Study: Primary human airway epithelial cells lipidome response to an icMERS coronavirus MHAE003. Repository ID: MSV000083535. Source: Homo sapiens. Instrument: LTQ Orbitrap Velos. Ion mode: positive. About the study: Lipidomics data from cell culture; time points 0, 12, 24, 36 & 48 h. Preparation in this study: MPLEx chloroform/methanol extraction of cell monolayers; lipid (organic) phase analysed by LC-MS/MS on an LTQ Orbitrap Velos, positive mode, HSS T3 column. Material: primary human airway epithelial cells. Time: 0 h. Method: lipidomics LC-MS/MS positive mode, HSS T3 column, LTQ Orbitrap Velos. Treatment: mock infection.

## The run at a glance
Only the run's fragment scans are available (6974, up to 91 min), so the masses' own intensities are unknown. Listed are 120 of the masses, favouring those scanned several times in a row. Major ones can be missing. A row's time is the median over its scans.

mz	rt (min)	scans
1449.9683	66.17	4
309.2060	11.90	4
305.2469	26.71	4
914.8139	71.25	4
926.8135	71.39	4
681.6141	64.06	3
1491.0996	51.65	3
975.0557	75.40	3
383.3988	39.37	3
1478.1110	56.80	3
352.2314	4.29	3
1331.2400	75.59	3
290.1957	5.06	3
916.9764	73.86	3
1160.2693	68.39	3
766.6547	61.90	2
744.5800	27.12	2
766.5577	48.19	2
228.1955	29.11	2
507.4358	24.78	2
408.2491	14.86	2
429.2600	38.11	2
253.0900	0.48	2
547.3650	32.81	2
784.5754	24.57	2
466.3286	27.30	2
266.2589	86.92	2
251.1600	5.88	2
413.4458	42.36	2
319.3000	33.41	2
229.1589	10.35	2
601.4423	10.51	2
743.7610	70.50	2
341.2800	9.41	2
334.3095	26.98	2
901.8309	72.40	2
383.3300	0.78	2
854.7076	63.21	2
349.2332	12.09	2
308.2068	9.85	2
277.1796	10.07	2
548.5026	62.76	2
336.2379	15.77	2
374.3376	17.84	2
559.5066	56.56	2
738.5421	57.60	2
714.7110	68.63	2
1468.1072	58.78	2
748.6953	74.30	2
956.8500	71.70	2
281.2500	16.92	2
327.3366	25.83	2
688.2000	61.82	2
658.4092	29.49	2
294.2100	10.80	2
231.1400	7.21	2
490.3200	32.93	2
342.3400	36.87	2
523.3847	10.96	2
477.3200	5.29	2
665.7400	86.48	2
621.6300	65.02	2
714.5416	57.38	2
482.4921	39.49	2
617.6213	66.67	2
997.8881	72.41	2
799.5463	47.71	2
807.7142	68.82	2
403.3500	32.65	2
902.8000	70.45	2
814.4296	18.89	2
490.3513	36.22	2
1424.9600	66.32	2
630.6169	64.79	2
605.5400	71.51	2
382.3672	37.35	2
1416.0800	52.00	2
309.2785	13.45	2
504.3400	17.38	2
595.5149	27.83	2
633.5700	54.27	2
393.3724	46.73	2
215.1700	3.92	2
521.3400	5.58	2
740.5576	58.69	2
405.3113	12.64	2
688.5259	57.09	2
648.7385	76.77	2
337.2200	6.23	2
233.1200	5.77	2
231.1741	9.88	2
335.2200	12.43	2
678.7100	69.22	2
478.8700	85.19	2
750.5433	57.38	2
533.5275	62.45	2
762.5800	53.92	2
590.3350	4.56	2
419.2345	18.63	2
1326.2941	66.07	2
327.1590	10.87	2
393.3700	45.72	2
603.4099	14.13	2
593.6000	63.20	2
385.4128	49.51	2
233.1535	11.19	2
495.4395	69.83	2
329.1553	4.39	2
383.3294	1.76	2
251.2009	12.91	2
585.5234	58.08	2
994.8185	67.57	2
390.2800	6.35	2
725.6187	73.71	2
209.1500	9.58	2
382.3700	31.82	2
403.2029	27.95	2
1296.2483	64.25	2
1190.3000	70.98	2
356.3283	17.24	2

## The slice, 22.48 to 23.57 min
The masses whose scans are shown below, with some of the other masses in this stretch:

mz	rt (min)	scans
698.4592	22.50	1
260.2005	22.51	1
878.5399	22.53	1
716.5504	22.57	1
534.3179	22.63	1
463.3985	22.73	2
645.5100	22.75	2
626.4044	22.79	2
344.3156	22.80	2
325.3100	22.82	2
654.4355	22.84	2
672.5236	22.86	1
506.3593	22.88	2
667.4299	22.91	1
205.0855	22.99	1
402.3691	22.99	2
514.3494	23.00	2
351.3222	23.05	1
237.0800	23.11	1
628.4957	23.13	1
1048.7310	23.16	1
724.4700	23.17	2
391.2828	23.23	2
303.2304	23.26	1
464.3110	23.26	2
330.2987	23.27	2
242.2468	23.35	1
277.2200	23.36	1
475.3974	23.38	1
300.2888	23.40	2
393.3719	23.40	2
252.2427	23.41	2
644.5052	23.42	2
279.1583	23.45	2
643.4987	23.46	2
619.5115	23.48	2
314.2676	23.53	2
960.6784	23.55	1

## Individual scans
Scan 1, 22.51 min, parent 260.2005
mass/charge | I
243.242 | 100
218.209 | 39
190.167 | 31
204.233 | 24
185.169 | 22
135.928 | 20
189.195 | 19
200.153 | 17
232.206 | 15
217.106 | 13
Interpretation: Neutral losses: CO to 232.206, C2H5NO2 to 185.169.

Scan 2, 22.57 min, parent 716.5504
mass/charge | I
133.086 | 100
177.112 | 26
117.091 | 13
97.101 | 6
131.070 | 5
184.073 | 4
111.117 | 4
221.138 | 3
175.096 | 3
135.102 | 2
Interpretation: [M+NH4]+ of C36H74O12; a weak lead is CCCCCCCCCCCCCCOCCOCCOCCOCCOCCOCCOCCOCCOCCOCCOCCO or something close to it. Likely class: Organooxygen compounds.
Peak assignments: 97.101: C7H13+; 117.091: C6H13O2+; 131.070: C6H11O3+; 133.086: C6H13O3+; 177.112: C8H17O4+

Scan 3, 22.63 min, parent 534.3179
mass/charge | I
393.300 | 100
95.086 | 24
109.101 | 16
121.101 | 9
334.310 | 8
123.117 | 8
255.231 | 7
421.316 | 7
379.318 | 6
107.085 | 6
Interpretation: The ion is C26H49NO8P+. Likely class: Glycerophospholipids.
Peak assignments: 95.086: C7H11+; 107.085: C8H11+; 109.101: C8H13+; 121.101: C9H13+; 123.117: C9H15+; 255.231: C16H31O2+; 334.310: C22H40NO+; 393.300: C24H41O4+ loss of C2H8NO4P

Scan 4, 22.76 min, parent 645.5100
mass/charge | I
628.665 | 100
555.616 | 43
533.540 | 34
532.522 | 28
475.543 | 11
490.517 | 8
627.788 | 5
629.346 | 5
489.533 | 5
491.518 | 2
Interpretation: Likely inorganic or metal-containing ion.

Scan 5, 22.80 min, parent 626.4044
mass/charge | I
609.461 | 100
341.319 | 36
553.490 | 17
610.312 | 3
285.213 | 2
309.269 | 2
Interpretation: The ion is C37H56NO7+. This scan alone may not settle the call. Much of the strong signal is not assigned to this ion.

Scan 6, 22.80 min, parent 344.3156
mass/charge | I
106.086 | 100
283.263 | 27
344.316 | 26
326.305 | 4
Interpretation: [M+H]+ of C20H41NO3; probably N,N-bis(2-hydroxyethyl)hexadecanamide, CCCCCCCCCCCCCCCC(=O)N(CCO)CCO or a near isomer. Likely class: Fatty Acyls.
Peak assignments: 106.086: C4H12NO2+; 283.263: C18H35O2+ loss of C2H7NO; 326.305: C20H40NO2+ loss of H2O; 344.316: C20H42NO3+ precursor

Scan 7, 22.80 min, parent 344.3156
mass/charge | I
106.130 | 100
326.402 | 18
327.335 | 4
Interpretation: Best ion formula, uncertain: C20H42NO3+. Much of the strong signal is not assigned to this ion.

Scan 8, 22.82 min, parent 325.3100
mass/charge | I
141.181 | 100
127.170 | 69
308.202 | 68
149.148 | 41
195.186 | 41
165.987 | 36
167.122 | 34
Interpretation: The ion is C21H41O2+. This scan alone may not settle the call. Much of the strong signal is not assigned to this ion.

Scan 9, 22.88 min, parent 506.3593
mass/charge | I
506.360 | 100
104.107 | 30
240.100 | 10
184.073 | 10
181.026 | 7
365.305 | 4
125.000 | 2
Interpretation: Likely formula C26H52NO6P ([M+H]+, ion C26H53NO6P+). Likely class: Glycerophospholipids.
Peak assignments: 104.107: C5H14NO+; 125.000: C2H6O4P+; 181.026: C5H10O5P+; 184.073: C5H15NO4P+; 240.100: C8H19NO5P+; 365.305: C23H41O3+; 506.360: C26H53NO6P+ precursor

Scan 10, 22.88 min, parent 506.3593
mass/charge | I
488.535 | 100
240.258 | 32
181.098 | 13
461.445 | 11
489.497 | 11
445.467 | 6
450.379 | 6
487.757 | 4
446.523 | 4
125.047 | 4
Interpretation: Best ion formula, uncertain: C26H53NO6P+.

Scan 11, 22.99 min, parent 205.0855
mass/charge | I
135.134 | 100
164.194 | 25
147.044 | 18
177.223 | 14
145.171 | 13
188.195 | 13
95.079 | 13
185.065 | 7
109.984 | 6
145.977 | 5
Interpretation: The ion is C12H13O3+. This scan alone may not settle the call. Much of the strong signal is not assigned to this ion.

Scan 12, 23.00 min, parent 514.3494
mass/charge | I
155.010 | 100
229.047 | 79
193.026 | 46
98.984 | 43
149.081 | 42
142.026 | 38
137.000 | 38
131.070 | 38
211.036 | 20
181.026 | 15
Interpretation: Best ion formula, uncertain: C24H53NO8P+.
Peak assignments: 98.984: H4O4P+; 131.070: C6H11O3+; 137.000: C3H6O4P+; 149.081: C6H13O4+; 155.010: C3H8O5P+; 181.026: C5H10O5P+; 193.026: C6H10O5P+; 211.036: C6H12O6P+; 229.047: C6H14O7P+

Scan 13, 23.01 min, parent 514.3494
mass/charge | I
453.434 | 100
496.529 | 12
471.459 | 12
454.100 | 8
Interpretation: Best ion formula, uncertain: C24H53NO8P+. This scan alone may not settle the call. Much of the strong signal is not assigned to this ion.

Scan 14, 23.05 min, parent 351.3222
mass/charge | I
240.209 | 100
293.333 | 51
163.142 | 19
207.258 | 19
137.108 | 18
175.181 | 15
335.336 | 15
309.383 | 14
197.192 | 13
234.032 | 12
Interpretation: Best ion formula, uncertain: C19H39N6+. This scan alone may not settle the call. Much of the strong signal is not assigned to this ion.

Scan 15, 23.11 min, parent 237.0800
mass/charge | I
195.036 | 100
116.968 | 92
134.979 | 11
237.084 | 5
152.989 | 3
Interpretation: Likely inorganic or metal-containing ion.

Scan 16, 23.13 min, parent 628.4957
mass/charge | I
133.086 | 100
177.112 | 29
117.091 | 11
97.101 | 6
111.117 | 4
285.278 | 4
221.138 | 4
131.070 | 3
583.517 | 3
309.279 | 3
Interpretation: [M+NH4]+ of C32H66O10; a weak lead is CCCCCCCCCCCCCCOCCOCCOCCOCCOCCOCCOCCOCCOCCO or something close to it. Likely class: Organooxygen compounds.
Peak assignments: 97.101: C7H13+; 111.117: C8H15+; 117.091: C6H13O2+; 133.086: C6H13O3+; 177.112: C8H17O4+

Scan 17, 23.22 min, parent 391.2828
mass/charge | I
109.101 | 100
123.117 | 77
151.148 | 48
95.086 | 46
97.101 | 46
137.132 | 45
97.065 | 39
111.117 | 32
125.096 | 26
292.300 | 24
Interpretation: Likely formula C24H38O4 ([M+H]+, ion C24H39O4+).
Peak assignments: 95.086: C7H11+; 97.065: C6H9O+; 97.101: C7H13+; 109.101: C8H13+; 111.117: C8H15+; 123.117: C9H15+; 125.096: C8H13O+; 137.132: C10H17+; 151.148: C11H19+

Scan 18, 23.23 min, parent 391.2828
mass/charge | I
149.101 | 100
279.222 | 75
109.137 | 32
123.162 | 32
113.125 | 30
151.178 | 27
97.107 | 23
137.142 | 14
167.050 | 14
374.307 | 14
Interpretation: The ion is C24H39O4+. This scan alone may not settle the call. Much of the strong signal is not assigned to this ion.

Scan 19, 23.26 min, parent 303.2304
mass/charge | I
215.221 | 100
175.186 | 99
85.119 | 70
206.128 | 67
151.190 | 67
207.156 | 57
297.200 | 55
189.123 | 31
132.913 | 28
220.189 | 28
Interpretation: The ion is C20H31O2+. This scan alone may not settle the call. Much of the strong signal is not assigned to this ion.

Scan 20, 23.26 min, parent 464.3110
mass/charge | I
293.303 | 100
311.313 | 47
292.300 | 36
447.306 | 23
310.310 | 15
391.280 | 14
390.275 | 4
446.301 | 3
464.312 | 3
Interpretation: The ion is C23H47NO6P+.

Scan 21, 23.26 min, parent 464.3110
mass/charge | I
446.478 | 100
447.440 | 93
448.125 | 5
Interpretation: The ion is C23H47NO6P+. This scan alone may not settle the call. Much of the strong signal is not assigned to this ion.

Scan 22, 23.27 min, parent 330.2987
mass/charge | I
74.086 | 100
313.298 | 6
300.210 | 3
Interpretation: Best ion formula, uncertain: C19H40NO3+. Much of the strong signal is not assigned to this ion.

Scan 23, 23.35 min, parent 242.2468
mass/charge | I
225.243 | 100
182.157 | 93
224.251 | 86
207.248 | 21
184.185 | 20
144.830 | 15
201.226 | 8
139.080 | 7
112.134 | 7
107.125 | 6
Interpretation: Best ion formula, uncertain: C15H32NO+. This scan alone may not settle the call. Much of the strong signal is not assigned to this ion.

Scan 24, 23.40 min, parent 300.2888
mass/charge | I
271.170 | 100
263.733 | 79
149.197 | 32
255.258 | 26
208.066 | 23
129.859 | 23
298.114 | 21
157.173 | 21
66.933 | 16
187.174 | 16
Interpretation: The ion is C18H38NO2+. Much of the strong signal is not assigned to this ion.

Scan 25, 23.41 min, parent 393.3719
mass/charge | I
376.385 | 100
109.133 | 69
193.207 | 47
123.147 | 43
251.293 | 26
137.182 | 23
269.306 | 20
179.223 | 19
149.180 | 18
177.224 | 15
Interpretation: Best ion formula, uncertain: C26H49O2+. This scan alone may not settle the call. Much of the strong signal is not assigned to this ion.

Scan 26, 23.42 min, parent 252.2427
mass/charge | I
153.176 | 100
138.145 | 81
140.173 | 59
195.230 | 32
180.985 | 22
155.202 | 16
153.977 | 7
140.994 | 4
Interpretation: The ion is C15H30N3+. This scan alone may not settle the call. Much of the strong signal is not assigned to this ion.

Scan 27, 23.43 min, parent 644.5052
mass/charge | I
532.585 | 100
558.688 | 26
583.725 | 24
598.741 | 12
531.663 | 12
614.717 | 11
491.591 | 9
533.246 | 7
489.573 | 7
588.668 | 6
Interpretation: Likely inorganic or metal-containing ion.

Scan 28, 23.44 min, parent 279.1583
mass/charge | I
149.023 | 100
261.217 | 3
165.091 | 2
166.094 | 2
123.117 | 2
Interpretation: [M+H]+ of C16H22O4; a weak lead is Dibutyl phthalate, CCCCOC(=O)c1ccccc1C(=O)OCCCC or something close to it. Likely class: Benzene and substituted derivatives.
Peak assignments: 149.023: C8H5O3+ loss of C8H18O

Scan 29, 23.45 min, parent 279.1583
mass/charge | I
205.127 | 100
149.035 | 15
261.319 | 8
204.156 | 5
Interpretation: Best ion formula, uncertain: C16H23O4+. Much of the strong signal is not assigned to this ion.

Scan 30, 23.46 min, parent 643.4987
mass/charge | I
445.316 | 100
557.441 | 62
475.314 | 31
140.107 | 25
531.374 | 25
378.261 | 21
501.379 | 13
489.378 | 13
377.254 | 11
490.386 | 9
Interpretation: Likely inorganic or metal-containing ion. This scan alone may not settle the call.

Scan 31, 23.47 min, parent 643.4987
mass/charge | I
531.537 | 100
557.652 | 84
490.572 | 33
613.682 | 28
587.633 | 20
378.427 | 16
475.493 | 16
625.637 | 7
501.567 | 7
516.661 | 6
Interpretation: Likely inorganic or metal-containing ion.

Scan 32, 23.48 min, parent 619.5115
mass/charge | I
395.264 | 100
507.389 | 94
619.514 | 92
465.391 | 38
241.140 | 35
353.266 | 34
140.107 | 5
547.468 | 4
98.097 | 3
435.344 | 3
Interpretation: Likely inorganic or metal-containing ion. This scan alone may not settle the call.

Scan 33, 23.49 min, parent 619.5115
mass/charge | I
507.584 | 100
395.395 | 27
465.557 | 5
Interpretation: Likely inorganic or metal-containing ion.

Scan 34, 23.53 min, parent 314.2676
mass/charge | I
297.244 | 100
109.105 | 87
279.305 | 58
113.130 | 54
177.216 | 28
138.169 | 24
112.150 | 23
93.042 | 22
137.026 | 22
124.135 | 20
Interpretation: Best ion formula, uncertain: C18H36NO3+. Much of the strong signal is not assigned to this ion.

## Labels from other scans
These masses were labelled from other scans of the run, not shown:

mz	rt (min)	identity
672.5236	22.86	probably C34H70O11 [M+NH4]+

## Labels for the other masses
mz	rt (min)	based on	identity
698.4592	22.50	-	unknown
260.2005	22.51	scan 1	unknown
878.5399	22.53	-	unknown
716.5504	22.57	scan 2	tentatively CCCCCCCCCCCCCCOCCOCCOCCOCCOCCOCCOCCOCCOCCOCCOCCO or an isomer, C36H74O12 [M+NH4]+, usually a lab contaminant
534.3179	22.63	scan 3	C26H49NO8P+
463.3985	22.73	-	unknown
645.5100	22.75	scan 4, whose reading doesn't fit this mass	unknown
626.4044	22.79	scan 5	probably C37H56NO7+ (the spectrum may be mixed)
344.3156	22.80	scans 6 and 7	likely N,N-bis(2-hydroxyethyl)hexadecanamide or an isomer, C20H41NO3 [M+H]+, usually a lab contaminant
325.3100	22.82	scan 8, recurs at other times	probably C21H41O2+ (the spectrum may be mixed) (perhaps background, or a peak's tail)
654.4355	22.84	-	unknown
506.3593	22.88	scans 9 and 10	probably C26H52NO6P [M+H]+
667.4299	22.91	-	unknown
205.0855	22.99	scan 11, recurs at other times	probably C12H13O3+ (the spectrum may be mixed) (perhaps background, or a peak's tail)
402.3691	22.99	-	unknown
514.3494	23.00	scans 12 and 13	tentatively C24H53NO8P+
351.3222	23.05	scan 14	tentatively C19H39N6+ (the spectrum may be mixed)
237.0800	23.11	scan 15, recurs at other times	probably an inorganic or metal-containing ion (perhaps background, or a peak's tail)
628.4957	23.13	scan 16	tentatively CCCCCCCCCCCCCCOCCOCCOCCOCCOCCOCCOCCOCCOCCO or an isomer, C32H66O10 [M+NH4]+, usually a lab contaminant
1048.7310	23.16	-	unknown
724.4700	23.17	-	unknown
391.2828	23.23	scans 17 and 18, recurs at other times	probably C24H38O4 [M+H]+ (perhaps background, or a peak's tail)
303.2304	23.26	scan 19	probably C20H31O2+ (the spectrum may be mixed)
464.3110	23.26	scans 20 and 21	probably C23H47NO6P+
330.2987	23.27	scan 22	tentatively C19H40NO3+ (the spectrum may be mixed)
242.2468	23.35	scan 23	tentatively C15H32NO+ (the spectrum may be mixed)
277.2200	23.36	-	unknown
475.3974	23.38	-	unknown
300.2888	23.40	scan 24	probably C18H38NO2+ (the spectrum may be mixed)
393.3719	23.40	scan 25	tentatively C26H49O2+ (the spectrum may be mixed)
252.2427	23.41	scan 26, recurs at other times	probably C15H30N3+ (the spectrum may be mixed) (perhaps background, or a peak's tail)
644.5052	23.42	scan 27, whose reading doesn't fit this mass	unknown
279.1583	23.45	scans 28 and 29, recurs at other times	tentatively Dibutyl phthalate or an isomer, C16H22O4 [M+H]+, usually a lab contaminant (perhaps background, or a peak's tail)
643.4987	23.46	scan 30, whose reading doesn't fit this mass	unknown
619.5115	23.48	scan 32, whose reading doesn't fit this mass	unknown
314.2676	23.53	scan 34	tentatively C18H36NO3+ (the spectrum may be mixed)
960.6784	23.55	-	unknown